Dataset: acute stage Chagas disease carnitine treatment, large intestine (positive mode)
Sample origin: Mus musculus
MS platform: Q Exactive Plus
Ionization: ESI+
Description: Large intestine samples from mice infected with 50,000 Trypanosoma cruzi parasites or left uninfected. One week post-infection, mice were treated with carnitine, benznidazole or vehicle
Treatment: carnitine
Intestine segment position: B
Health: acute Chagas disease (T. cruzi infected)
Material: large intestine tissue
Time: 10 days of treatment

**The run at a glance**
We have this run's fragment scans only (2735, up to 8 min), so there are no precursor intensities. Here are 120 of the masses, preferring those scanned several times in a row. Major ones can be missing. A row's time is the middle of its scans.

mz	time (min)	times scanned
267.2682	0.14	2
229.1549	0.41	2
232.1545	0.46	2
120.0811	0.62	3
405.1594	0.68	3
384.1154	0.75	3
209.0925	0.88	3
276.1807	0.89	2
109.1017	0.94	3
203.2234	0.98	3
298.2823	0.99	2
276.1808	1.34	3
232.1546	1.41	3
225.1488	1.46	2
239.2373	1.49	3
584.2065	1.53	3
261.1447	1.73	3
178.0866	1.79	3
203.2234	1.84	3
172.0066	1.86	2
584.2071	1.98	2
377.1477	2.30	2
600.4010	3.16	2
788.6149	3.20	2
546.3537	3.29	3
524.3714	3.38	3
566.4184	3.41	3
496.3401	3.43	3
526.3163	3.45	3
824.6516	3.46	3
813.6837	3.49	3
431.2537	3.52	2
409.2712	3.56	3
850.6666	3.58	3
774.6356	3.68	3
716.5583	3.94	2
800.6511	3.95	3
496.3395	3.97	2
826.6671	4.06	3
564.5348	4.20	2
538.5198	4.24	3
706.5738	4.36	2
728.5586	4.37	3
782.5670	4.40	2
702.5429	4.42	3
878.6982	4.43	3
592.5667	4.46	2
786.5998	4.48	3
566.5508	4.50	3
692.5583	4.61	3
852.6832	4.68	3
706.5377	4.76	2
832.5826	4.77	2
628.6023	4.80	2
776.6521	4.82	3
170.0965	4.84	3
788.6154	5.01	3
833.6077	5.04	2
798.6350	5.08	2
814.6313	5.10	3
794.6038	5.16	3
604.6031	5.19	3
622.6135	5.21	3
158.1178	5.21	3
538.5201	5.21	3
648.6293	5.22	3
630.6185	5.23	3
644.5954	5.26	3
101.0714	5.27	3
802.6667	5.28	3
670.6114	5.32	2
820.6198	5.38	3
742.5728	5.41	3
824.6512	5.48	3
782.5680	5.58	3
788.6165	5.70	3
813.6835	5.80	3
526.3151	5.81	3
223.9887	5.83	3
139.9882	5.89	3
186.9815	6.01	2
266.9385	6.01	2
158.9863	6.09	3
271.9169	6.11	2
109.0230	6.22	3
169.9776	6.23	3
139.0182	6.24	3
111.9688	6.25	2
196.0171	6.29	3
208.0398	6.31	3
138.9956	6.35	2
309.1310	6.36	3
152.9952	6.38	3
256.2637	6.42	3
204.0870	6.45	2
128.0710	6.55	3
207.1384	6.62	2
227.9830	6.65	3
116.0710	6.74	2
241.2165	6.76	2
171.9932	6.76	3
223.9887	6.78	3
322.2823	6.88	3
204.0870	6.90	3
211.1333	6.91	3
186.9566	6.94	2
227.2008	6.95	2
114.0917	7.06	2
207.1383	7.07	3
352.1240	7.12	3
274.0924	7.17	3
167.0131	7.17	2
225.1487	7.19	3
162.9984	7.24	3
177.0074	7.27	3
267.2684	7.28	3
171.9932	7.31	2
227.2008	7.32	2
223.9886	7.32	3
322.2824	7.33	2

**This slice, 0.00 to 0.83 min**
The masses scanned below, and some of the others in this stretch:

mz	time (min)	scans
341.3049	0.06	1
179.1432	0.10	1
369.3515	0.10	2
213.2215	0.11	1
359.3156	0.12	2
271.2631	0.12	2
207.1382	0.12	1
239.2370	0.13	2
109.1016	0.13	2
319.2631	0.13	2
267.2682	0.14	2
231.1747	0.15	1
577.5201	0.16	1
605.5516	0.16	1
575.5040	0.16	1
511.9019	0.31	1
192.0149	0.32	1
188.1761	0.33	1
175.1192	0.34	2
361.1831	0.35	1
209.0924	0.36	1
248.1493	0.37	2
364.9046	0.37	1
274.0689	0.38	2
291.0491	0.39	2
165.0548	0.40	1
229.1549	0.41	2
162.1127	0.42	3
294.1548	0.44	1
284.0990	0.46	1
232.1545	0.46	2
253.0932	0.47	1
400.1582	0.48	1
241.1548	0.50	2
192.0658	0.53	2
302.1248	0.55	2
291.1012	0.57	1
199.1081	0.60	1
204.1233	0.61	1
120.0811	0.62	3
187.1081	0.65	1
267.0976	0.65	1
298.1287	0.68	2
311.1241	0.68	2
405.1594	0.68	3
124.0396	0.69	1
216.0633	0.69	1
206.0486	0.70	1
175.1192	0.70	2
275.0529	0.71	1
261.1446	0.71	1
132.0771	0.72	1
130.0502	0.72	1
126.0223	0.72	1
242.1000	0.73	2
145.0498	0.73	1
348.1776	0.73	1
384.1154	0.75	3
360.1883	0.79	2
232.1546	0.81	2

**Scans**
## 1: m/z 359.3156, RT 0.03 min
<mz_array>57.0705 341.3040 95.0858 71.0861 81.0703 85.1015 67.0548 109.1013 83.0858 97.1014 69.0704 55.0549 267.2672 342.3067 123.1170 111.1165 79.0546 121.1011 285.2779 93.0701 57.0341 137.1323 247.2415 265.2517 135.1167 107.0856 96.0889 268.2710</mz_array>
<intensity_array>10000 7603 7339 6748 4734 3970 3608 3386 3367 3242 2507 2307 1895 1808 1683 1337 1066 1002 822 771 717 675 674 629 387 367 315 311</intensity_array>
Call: Ion C21H43O4+, likely [M+H]+ of C21H42O4; structure open. Confidence 0.98. Likely class: Glycerolipids.
Fragment ions:
- m/z 341.3040 C21H41O3+ loss of H2O
- m/z 285.2779 C18H37O2+ loss of C3H6O2
- m/z 247.2415 C18H31+
- m/z 137.1323 C10H17+
- m/z 123.1170 C9H15+
- m/z 121.1011 C9H13+
- m/z 111.1165 C8H15+
- m/z 109.1013 C8H13+
- m/z 97.1014 C7H13+
- m/z 95.0858 C7H11+
- m/z 93.0701 C7H9+
- m/z 85.1015 C6H13+
- m/z 83.0858 C6H11+
- m/z 81.0703 C6H9+
- m/z 79.0546 C6H7+
- m/z 71.0861 C5H11+
- m/z 69.0704 C5H9+
- m/z 67.0548 C5H7+
- m/z 57.0705 C4H9+
- m/z 57.0341 C3H5O+
- m/z 55.0549 C4H7+

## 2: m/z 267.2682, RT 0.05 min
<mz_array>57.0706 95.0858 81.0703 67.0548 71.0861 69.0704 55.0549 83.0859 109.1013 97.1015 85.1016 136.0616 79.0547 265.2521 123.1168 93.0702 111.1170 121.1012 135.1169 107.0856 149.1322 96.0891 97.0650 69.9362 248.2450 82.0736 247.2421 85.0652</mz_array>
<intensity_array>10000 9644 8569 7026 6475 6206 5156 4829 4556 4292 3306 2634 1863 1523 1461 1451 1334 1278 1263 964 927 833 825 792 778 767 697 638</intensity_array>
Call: Ion formula C18H35O+; adduct and structure open. Confidence 1.00.
Fragment ions:
- m/z 135.1169 C10H15+
- m/z 123.1168 C9H15+
- m/z 121.1012 C9H13+
- m/z 111.1170 C8H15+
- m/z 109.1013 C8H13+
- m/z 107.0856 C8H11+
- m/z 97.1015 C7H13+
- m/z 97.0650 C6H9O+
- m/z 95.0858 C7H11+
- m/z 93.0702 C7H9+
- m/z 85.1016 C6H13+
- m/z 85.0652 C5H9O+
- m/z 83.0859 C6H11+
- m/z 81.0703 C6H9+
- m/z 79.0547 C6H7+
- m/z 71.0861 C5H11+
- m/z 69.0704 C5H9+
- m/z 67.0548 C5H7+
- m/z 57.0706 C4H9+
- m/z 55.0549 C4H7+

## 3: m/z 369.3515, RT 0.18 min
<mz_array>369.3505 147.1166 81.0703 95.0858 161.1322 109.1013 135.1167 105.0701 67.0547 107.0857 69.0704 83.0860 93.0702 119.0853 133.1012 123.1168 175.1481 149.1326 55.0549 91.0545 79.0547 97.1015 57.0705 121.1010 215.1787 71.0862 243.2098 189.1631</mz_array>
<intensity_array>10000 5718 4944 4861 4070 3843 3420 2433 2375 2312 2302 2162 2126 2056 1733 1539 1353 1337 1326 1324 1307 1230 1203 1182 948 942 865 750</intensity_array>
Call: Ion formula C27H45+; adduct and structure open. Confidence 1.00.
Fragment ions:
- m/z 369.3505 C27H45+ precursor
- m/z 215.1787 C16H23+
- m/z 175.1481 C13H19+
- m/z 161.1322 C12H17+
- m/z 149.1326 C11H17+
- m/z 147.1166 C11H15+
- m/z 135.1167 C10H15+
- m/z 133.1012 C10H13+
- m/z 123.1168 C9H15+
- m/z 121.1010 C9H13+
- m/z 119.0853 C9H11+
- m/z 109.1013 C8H13+
- m/z 107.0857 C8H11+
- m/z 105.0701 C8H9+
- m/z 97.1015 C7H13+
- m/z 95.0858 C7H11+
- m/z 93.0702 C7H9+
- m/z 91.0545 C7H7+
- m/z 83.0860 C6H11+
- m/z 81.0703 C6H9+
- m/z 79.0547 C6H7+
- m/z 71.0862 C5H11+
- m/z 69.0704 C5H9+
- m/z 67.0547 C5H7+
- m/z 57.0705 C4H9+
- m/z 55.0549 C4H7+

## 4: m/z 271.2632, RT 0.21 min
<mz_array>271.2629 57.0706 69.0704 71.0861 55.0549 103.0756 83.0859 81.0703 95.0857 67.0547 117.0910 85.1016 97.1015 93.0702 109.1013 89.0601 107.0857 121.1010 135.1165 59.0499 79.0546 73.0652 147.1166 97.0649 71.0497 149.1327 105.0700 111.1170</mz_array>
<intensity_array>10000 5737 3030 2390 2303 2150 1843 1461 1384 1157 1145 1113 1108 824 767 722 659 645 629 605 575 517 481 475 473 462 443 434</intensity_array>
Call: Ion C17H35O2+, likely [M+H]+ of C17H34O2; structure open. Confidence 0.98.
Fragment ions:
- m/z 271.2629 C17H35O2+ precursor
- m/z 149.1327 C11H17+
- m/z 135.1165 C10H15+
- m/z 121.1010 C9H13+
- m/z 117.0910 C6H13O2+
- m/z 111.1170 C8H15+
- m/z 109.1013 C8H13+
- m/z 107.0857 C8H11+
- m/z 103.0756 C5H11O2+
- m/z 97.1015 C7H13+
- m/z 97.0649 C6H9O+
- m/z 95.0857 C7H11+
- m/z 93.0702 C7H9+
- m/z 85.1016 C6H13+
- m/z 83.0859 C6H11+
- m/z 81.0703 C6H9+
- m/z 79.0546 C6H7+
- m/z 73.0652 C4H9O+
- m/z 71.0861 C5H11+
- m/z 71.0497 C4H7O+
- m/z 69.0704 C5H9+
- m/z 67.0547 C5H7+
- m/z 59.0499 C3H7O+
- m/z 57.0706 C4H9+
- m/z 55.0549 C4H7+
Structure candidates for C17H34O2 [M+H]+, most likely first:
- Methyl hexadecanoate, CCCCCCCCCCCCCCCC(=O)OC 19%
- not listed 81%

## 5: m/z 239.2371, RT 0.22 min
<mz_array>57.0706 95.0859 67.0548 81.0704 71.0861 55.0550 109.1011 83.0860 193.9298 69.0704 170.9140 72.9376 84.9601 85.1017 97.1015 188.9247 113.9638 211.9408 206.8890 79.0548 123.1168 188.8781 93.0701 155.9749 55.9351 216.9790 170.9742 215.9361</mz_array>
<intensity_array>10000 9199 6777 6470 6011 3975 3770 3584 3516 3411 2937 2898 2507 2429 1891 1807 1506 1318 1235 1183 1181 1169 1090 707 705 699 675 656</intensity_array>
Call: Ion formula C16H31O+; adduct and structure open. Confidence 1.00.
Fragment ions:
- m/z 123.1168 C9H15+
- m/z 109.1011 C8H13+
- m/z 97.1015 C7H13+
- m/z 95.0859 C7H11+
- m/z 93.0701 C7H9+
- m/z 85.1017 C6H13+
- m/z 83.0860 C6H11+
- m/z 81.0704 C6H9+
- m/z 79.0548 C6H7+
- m/z 71.0861 C5H11+
- m/z 69.0704 C5H9+
- m/z 67.0548 C5H7+
- m/z 57.0706 C4H9+
- m/z 55.0550 C4H7+
Structure candidates for C16H30O [M+H]+, most likely first:
- hexadec-1-yn-3-ol, C#CC(O)CCCCCCCCCCCCC 7%
- hexadec-1-en-5-one, C=CCCC(=O)CCCCCCCCCCC 3%
- not listed 90%

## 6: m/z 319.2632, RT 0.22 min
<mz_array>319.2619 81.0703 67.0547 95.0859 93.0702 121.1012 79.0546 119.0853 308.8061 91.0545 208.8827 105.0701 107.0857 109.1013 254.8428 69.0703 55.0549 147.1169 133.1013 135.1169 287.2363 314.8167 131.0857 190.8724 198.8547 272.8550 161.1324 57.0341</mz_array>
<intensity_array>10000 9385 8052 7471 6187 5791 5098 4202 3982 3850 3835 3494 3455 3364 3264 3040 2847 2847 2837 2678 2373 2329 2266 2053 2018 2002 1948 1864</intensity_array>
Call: Ion formula C21H35O2+; adduct and structure open. Confidence 0.99.
Fragment ions:
- m/z 319.2619 C21H35O2+ precursor
- m/z 287.2363 C20H31O+ loss of CH4O
- m/z 161.1324 C12H17+
- m/z 147.1169 C11H15+
- m/z 135.1169 C10H15+
- m/z 133.1013 C10H13+
- m/z 131.0857 C10H11+
- m/z 121.1012 C9H13+
- m/z 119.0853 C9H11+
- m/z 109.1013 C8H13+
- m/z 107.0857 C8H11+
- m/z 105.0701 C8H9+
- m/z 95.0859 C7H11+
- m/z 93.0702 C7H9+
- m/z 91.0545 C7H7+
- m/z 81.0703 C6H9+
- m/z 79.0546 C6H7+
- m/z 69.0703 C5H9+
- m/z 67.0547 C5H7+
- m/z 57.0341 C3H5O+
- m/z 55.0549 C4H7+

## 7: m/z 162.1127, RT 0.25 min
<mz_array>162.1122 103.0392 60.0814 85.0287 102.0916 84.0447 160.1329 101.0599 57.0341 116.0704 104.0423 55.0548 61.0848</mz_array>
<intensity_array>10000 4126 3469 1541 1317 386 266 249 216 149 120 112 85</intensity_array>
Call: Ion formula C7H16NO3+; adduct and structure open. Confidence 1.00.
Fragment ions:
- m/z 162.1122 C7H16NO3+ precursor
- m/z 103.0392 C4H7O3+ loss of C3H9N
- m/z 102.0916 C5H12NO+ loss of C2H4O2
- m/z 101.0599 C5H9O2+ loss of C2H7NO
- m/z 85.0287 C4H5O2+
- m/z 84.0447 C4H6NO+
- m/z 60.0814 C3H10N+
- m/z 57.0341 C3H5O+

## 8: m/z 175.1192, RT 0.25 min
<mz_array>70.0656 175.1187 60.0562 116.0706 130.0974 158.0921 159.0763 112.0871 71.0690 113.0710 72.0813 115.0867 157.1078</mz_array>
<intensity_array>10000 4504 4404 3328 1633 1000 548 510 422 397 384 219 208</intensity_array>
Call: C6H14N4O2, seen as [M+H]+. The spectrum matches Arginine, C(=O)(O)C(N)CCCNC(=N)N (MSI level 2).
Fragment ions:
- m/z 175.1187 C6H15N4O2+ precursor
- m/z 158.0921 C6H12N3O2+ loss of NH3
- m/z 130.0974 C5H12N3O+ loss of CH3NO
- m/z 116.0706 C5H10NO2+ from *CCCC(N)C(=O)O
- m/z 115.0867 C5H11N2O+ loss of CH4N2O
- m/z 112.0871 C5H10N3+ loss of CH5NO2
- m/z 72.0813 C4H10N+
- m/z 70.0656 C4H8N+

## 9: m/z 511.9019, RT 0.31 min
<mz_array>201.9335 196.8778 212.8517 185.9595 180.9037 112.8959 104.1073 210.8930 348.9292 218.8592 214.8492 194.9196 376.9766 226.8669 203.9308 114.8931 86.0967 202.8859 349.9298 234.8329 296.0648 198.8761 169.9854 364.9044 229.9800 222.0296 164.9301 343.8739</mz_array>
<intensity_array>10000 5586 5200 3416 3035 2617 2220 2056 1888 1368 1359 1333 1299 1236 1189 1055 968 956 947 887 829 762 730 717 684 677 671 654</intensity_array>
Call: Reads as inorganic or metal-containing ion. Confidence 0.65.

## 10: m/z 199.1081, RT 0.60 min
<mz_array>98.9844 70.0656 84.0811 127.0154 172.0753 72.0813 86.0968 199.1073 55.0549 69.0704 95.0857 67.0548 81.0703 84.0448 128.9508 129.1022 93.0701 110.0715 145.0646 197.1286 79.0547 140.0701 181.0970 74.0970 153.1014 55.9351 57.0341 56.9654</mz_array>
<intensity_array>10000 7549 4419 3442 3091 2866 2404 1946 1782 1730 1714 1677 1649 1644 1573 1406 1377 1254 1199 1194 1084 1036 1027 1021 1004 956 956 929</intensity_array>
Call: Ion formula C9H15N2O3+; adduct and structure open. Confidence 0.92.
Fragment ions:
- m/z 199.1073 C9H15N2O3+ precursor
- m/z 181.0970 C9H13N2O2+ loss of H2O
- m/z 140.0701 C7H10NO2+ loss of C2H5NO
- m/z 129.1022 C6H13N2O+ loss of C3H2O2
- m/z 95.0857 C7H11+
- m/z 93.0701 C7H9+
- m/z 86.0968 C5H12N+
- m/z 84.0811 C5H10N+
- m/z 84.0448 C4H6NO+
- m/z 81.0703 C6H9+
- m/z 79.0547 C6H7+
- m/z 74.0970 C4H12N+
- m/z 72.0813 C4H10N+
- m/z 70.0656 C4H8N+
- m/z 69.0704 C5H9+
- m/z 67.0548 C5H7+
- m/z 57.0341 C3H5O+
- m/z 55.0549 C4H7+

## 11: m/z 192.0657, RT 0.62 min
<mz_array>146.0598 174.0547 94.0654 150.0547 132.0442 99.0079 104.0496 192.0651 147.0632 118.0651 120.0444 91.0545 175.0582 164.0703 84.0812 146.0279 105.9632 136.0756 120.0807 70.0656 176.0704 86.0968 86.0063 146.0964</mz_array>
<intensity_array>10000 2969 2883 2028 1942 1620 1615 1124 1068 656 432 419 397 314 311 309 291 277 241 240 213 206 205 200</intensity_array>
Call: Ion C10H10NO3+, likely [M+H]+ of C10H9NO3; structure open. Confidence 0.86.
Fragment ions:
- m/z 192.0651 C10H10NO3+ precursor
- m/z 174.0547 C10H8NO2+ loss of H2O
- m/z 150.0547 C8H8NO2+ loss of C2H2O
- m/z 146.0598 C9H8NO+ loss of CH2O2
- m/z 132.0442 C8H6NO+ loss of C2H4O2
- m/z 120.0444 C7H6NO+ loss of C3H4O2
- m/z 118.0651 C8H8N+ loss of C2H2O3
- m/z 104.0496 C7H6N+ loss of C3H4O3
- m/z 99.0079 C4H3O3+ loss of C6H7N
- m/z 94.0654 C6H8N+ loss of C4H2O3
- m/z 91.0545 C7H7+

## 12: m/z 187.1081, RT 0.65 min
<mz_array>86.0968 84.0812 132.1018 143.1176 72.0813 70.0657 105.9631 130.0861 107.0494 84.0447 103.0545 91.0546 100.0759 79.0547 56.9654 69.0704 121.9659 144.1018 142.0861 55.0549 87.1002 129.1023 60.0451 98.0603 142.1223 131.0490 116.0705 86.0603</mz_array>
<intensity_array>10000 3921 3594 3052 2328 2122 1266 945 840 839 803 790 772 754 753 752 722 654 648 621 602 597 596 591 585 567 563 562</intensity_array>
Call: Ion C8H15N2O3+, likely [M+H]+ of C8H14N2O3; structure open. Confidence 0.82.
Fragment ions:
- m/z 144.1018 C7H14NO2+ loss of HNCO
- m/z 143.1176 C7H15N2O+ loss of CO2
- m/z 142.0861 C7H12NO2+ loss of CH3NO
- m/z 132.1018 C6H14NO2+ loss of C2HNO
- m/z 130.0861 C6H12NO2+ loss of C2H3NO
- m/z 129.1023 C6H13N2O+ loss of C2H2O2
- m/z 116.0705 C5H10NO2+ loss of C3H5NO
- m/z 107.0494 C7H7O+
- m/z 100.0759 C5H10NO+ loss of C3H5NO2
- m/z 98.0603 C5H8NO+ loss of C3H7NO2
- m/z 91.0546 C7H7+
- m/z 86.0968 C5H12N+
- m/z 86.0603 C4H8NO+
- m/z 84.0812 C5H10N+
- m/z 84.0447 C4H6NO+
- m/z 79.0547 C6H7+
- m/z 72.0813 C4H10N+
- m/z 70.0657 C4H8N+
- m/z 69.0704 C5H9+
- m/z 60.0451 C2H6NO+
- m/z 55.0549 C4H7+

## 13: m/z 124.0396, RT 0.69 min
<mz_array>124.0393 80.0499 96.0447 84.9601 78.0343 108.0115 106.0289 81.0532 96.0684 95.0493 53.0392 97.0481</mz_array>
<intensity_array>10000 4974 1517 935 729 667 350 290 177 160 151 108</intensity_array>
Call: Tentatively nicotinic acid, O=C(O)c1cccnc1 or a related isomer (C6H5NO2, [M+H]+). Confidence 0.70. Likely class: Pyridines and derivatives.
Fragment ions:
- m/z 124.0393 C6H6NO2+ precursor
- m/z 106.0289 C6H4NO+ loss of H2O
- m/z 96.0447 C5H6NO+ loss of CO
- m/z 80.0499 C5H6N+ loss of CO2
- m/z 78.0343 C5H4N+ loss of CH2O2
Structure candidates for C6H5NO2 [M+H]+, most likely first:
- nicotinic acid, O=C(O)c1cccnc1 44%
- not listed 56%

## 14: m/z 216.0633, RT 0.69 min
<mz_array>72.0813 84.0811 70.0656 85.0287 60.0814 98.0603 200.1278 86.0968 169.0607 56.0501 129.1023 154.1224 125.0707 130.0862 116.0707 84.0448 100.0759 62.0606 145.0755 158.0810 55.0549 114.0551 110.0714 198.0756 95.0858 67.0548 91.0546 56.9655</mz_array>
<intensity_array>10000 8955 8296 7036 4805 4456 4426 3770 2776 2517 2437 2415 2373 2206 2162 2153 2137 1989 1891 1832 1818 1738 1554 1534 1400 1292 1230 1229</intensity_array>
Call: Best ion formula, uncertain: C10H11NNaO3+. This ion alone may not settle the call.

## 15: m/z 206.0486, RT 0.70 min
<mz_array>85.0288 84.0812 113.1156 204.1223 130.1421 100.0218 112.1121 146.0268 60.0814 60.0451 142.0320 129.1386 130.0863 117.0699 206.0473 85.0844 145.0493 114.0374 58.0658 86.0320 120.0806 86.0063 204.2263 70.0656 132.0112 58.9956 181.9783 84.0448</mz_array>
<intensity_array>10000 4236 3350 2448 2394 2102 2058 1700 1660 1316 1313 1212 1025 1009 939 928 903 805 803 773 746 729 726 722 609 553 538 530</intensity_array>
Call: Best ion formula, uncertain: C7H12NO4S+. This spectrum alone may not be enough to confirm it. Confidence 0.80.
Fragment ions:
- m/z 206.0473 C7H12NO4S+ precursor
- m/z 146.0268 C5H8NO2S+ loss of C2H4O2
- m/z 145.0493 C6H9O4+ loss of CH3NS
- m/z 142.0320 C6H8NOS+ loss of CH2O2 + H2O
- m/z 132.0112 C4H6NO2S+ loss of C3H6O2
- m/z 130.0863 C6H12NO2+ loss of CO2S
- m/z 114.0374 C5H8NS+ loss of C2H4O4
- m/z 100.0218 C4H6NS+
- m/z 86.0063 C3H4NS+
- m/z 85.0288 C4H5O2+
- m/z 84.0812 C5H10N+
- m/z 84.0448 C4H6NO+
- m/z 70.0656 C4H8N+
- m/z 60.0814 C3H10N+
- m/z 60.0451 C2H6NO+
- m/z 58.9956 C2H3S+
- m/z 58.0658 C3H8N+
Structure candidates for C7H11NO4S [M+H]+, most likely first:
- 4-[[(1R)-1-carboxy-2-sulfanylethyl]amino]but-2-enoic acid, O=C(O)C=CCNC(CS)C(=O)O 14%
- O=C(O)CCC1NC(C(=O)O)CS1 (in silico) 6%
- 4-[(2R)-2-amino-2-carboxyethyl]sulfanylbut-2-enoic acid, NC(CSCC=CC(=O)O)C(=O)O 3%
- not listed 77%

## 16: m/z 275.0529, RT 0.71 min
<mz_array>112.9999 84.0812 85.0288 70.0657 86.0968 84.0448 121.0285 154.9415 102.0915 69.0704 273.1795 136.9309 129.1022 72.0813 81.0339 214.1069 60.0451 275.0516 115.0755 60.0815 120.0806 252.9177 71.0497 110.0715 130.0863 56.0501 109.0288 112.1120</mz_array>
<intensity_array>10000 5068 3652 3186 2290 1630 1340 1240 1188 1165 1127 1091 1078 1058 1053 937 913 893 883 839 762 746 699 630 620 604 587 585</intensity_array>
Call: Losses from the precursor: C6H10O5 to 112.9999. Small ions: 110.0715 C5H8N3+, 109.0288 C6H5O2+, 85.0288 C4H5O2+, 84.0812 C5H10N+, 84.0448 C4H6NO+, 81.0339 C5H5O+, 72.0813 C4H10N+, 71.0497 C4H7O+, 70.0657 C4H8N+, 69.0704 C5H9+, 60.0815 C3H10N+, 60.0451 C2H6NO+, 56.0501 C3H6N+. Often a marker: 85.0288 (the acylcarnitine marker), 84.0812 (lysine or pipecolate immonium), 84.0448 (glutamate or glutamine fragment); isomers are possible.

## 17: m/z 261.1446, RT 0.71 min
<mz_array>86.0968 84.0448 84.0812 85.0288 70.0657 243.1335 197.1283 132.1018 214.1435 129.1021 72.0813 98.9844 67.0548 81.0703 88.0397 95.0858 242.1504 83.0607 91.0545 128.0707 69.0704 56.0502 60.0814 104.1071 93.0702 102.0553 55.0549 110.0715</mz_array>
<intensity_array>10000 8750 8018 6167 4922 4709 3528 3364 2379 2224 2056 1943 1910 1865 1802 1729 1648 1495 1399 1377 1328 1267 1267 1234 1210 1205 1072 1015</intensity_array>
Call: Ion C11H21N2O5+, likely [M+H]+ of C11H20N2O5; structure open. Confidence 0.87. Likely class: Carboxylic acids and derivatives.
Fragment ions:
- m/z 243.1335 C11H19N2O4+ loss of H2O
- m/z 197.1283 C10H17N2O2+ loss of CH2O2 + H2O
- m/z 132.1018 C6H14NO2+
- m/z 129.1021 C6H13N2O+
- m/z 128.0707 C6H10NO2+
- m/z 104.1071 C5H14NO+
- m/z 102.0553 C4H8NO2+
- m/z 95.0858 C7H11+
- m/z 93.0702 C7H9+
- m/z 91.0545 C7H7+
- m/z 88.0397 C3H6NO2+
- m/z 86.0968 C5H12N+
- m/z 85.0288 C4H5O2+
- m/z 84.0812 C5H10N+
- m/z 84.0448 C4H6NO+
- m/z 83.0607 C4H7N2+
- m/z 81.0703 C6H9+
- m/z 72.0813 C4H10N+
- m/z 70.0657 C4H8N+
- m/z 69.0704 C5H9+
- m/z 67.0548 C5H7+
- m/z 60.0814 C3H10N+
- m/z 56.0502 C3H6N+
- m/z 55.0549 C4H7+

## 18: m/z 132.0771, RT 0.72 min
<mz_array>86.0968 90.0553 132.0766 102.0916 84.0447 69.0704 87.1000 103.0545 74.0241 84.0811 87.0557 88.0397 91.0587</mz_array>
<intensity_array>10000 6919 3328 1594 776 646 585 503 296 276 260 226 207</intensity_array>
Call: Ion formula C4H10N3O2+; adduct and structure open. Much of the strong signal is not assigned to this ion.

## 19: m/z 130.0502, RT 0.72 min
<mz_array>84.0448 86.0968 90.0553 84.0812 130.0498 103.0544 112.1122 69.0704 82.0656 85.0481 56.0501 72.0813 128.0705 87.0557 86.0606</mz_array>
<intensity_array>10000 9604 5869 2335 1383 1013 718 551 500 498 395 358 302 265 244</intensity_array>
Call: Ion formula C5H8NO3+; adduct and structure open. Confidence 0.99.
Fragment ions:
- m/z 130.0498 C5H8NO3+ precursor
- m/z 84.0448 C4H6NO+ loss of CH2O2

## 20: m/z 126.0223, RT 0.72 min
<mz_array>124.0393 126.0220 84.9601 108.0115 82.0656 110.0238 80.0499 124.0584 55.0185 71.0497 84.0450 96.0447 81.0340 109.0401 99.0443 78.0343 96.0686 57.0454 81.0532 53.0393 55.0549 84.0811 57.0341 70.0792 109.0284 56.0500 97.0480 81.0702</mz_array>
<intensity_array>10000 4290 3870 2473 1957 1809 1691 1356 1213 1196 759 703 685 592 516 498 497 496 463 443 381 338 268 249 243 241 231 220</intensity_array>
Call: Best ion formula, uncertain: C2H8NO3S+. Much of the strong signal is not assigned to this ion.

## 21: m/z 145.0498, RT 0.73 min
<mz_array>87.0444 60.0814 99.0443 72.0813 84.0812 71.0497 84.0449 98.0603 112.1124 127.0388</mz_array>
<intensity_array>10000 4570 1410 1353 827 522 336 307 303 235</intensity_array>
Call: Ion formula C6H9O4+; adduct and structure open. A better scan would help confirm this. Confidence 0.98.
Fragment ions:
- m/z 99.0443 C5H7O2+ loss of CH2O2
- m/z 87.0444 C4H7O2+ loss of C2H2O2
- m/z 71.0497 C4H7O+ loss of C2H2O3

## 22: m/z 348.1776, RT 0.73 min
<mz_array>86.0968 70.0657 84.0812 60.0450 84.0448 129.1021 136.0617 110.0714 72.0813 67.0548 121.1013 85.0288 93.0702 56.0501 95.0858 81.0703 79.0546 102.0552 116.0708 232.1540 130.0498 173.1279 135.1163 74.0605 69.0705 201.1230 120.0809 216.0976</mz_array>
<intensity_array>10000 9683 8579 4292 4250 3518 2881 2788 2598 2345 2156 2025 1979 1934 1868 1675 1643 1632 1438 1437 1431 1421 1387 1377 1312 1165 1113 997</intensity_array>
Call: Ion C14H26N3O7+, likely [M+H]+ of C14H25N3O7; structure open. Confidence 0.84.
Fragment ions:
- m/z 232.1540 C11H22NO4+
- m/z 216.0976 C8H14N3O4+
- m/z 201.1230 C9H17N2O3+
- m/z 173.1279 C8H17N2O2+
- m/z 136.0617 C4H10NO4+
- m/z 135.1163 C10H15+
- m/z 130.0498 C5H8NO3+
- m/z 129.1021 C6H13N2O+
- m/z 121.1013 C9H13+
- m/z 120.0809 C8H10N+
- m/z 116.0708 C5H10NO2+
- m/z 110.0714 C5H8N3+
- m/z 102.0552 C4H8NO2+
- m/z 95.0858 C7H11+
- m/z 93.0702 C7H9+
- m/z 86.0968 C5H12N+
- m/z 85.0288 C4H5O2+
- m/z 84.0812 C5H10N+
- m/z 84.0448 C4H6NO+
- m/z 81.0703 C6H9+
- m/z 79.0546 C6H7+
- m/z 74.0605 C3H8NO+
- m/z 72.0813 C4H10N+
- m/z 70.0657 C4H8N+
- m/z 69.0705 C5H9+
- m/z 67.0548 C5H7+
- m/z 60.0450 C2H6NO+
- m/z 56.0501 C3H6N+
Structure candidates for C14H25N3O7 [M+H]+, most likely first:
- Thr-Asp-Leu, CC(C)CC(NC(=O)C(CC(=O)O)NC(=O)C(N)C(C)O)C(=O)O 8%
- Thr-Asp-Ile, CCC(C)C(NC(=O)C(CC(=O)O)NC(=O)C(N)C(C)O)C(=O)O 5%
- Ser-Glu-Leu, CC(C)CC(NC(=O)C(CCC(=O)O)NC(=O)C(N)CO)C(=O)O 5%
- not listed 82%

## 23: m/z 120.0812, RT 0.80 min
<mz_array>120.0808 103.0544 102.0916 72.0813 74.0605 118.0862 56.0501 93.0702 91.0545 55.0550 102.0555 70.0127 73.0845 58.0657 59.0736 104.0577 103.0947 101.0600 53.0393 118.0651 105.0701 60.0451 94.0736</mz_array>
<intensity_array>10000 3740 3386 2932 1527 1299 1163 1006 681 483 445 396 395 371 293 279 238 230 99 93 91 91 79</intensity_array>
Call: Ion formula C8H10N+; adduct and structure open.

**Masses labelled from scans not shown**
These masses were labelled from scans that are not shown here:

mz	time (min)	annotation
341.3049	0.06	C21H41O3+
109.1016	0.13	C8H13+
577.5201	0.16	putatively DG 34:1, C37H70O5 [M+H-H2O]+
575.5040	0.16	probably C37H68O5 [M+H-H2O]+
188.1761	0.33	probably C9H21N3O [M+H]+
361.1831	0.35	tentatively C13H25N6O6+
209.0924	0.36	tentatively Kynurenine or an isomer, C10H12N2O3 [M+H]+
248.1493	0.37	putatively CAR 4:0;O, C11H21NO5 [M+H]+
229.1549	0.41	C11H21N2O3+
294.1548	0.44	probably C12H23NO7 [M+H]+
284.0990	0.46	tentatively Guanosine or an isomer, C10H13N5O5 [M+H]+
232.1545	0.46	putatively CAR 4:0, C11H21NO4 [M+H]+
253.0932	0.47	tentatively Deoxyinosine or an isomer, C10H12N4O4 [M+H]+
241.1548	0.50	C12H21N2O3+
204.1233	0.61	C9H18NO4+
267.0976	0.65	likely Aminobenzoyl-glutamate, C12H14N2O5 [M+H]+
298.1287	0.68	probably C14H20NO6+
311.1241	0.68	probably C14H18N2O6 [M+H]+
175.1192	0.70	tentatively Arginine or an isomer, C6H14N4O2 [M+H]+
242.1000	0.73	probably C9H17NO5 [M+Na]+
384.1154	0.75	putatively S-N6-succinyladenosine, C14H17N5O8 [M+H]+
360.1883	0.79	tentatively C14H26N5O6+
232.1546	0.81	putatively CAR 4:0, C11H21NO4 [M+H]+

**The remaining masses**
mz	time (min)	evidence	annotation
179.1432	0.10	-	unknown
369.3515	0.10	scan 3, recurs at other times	C27H45+ (perhaps background, or a peak's tail)
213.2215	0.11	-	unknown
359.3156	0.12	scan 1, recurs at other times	probably C21H42O4 [M+H]+ (perhaps background, or a peak's tail)
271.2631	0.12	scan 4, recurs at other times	probably C17H34O2 [M+H]+ (perhaps background, or a peak's tail)
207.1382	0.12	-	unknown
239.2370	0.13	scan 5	C16H31O+
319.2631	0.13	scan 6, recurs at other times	C21H35O2+ (perhaps background, or a peak's tail)
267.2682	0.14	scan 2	C18H35O+
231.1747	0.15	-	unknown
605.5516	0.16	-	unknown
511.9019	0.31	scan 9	probably an inorganic or metal-containing ion
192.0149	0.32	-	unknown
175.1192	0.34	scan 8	putatively Arginine, C6H14N4O2 [M+H]+
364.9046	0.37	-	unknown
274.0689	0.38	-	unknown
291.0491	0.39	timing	probably [M+K]+ of the molecule that gives 253.0932 (tentatively Deoxyinosine or an isomer)
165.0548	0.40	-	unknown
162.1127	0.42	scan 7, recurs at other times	C7H16NO3+ (perhaps background, or a peak's tail)
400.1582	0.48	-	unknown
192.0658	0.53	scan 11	probably C10H9NO3 [M+H]+
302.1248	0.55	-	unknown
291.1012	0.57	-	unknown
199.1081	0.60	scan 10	C9H15N2O3+
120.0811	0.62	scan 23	probably C8H10N+
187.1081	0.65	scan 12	probably C8H14N2O3 [M+H]+
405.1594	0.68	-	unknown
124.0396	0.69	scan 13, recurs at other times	tentatively nicotinic acid or an isomer, C6H5NO2 [M+H]+ (perhaps background, or a peak's tail)
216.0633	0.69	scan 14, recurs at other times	tentatively C10H11NNaO3+ (perhaps background, or a peak's tail)
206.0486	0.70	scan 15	tentatively C7H12NO4S+
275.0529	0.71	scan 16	unknown
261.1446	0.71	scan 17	probably C11H20N2O5 [M+H]+
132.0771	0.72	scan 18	probably C4H10N3O2+ (the spectrum may be mixed)
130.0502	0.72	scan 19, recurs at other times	C5H8NO3+ (perhaps background, or a peak's tail)
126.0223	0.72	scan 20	tentatively C2H8NO3S+ (the spectrum may be mixed)
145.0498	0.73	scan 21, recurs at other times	probably C6H9O4+ (perhaps background, or a peak's tail)
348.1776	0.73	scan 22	probably C14H25N3O7 [M+H]+

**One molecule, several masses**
- At 0.47 min, 2 masses probably come from one molecule, tentatively Deoxyinosine or an isomer (C10H12N4O4): 253.0932 [M+H]+ and 291.0491 [M+K]+.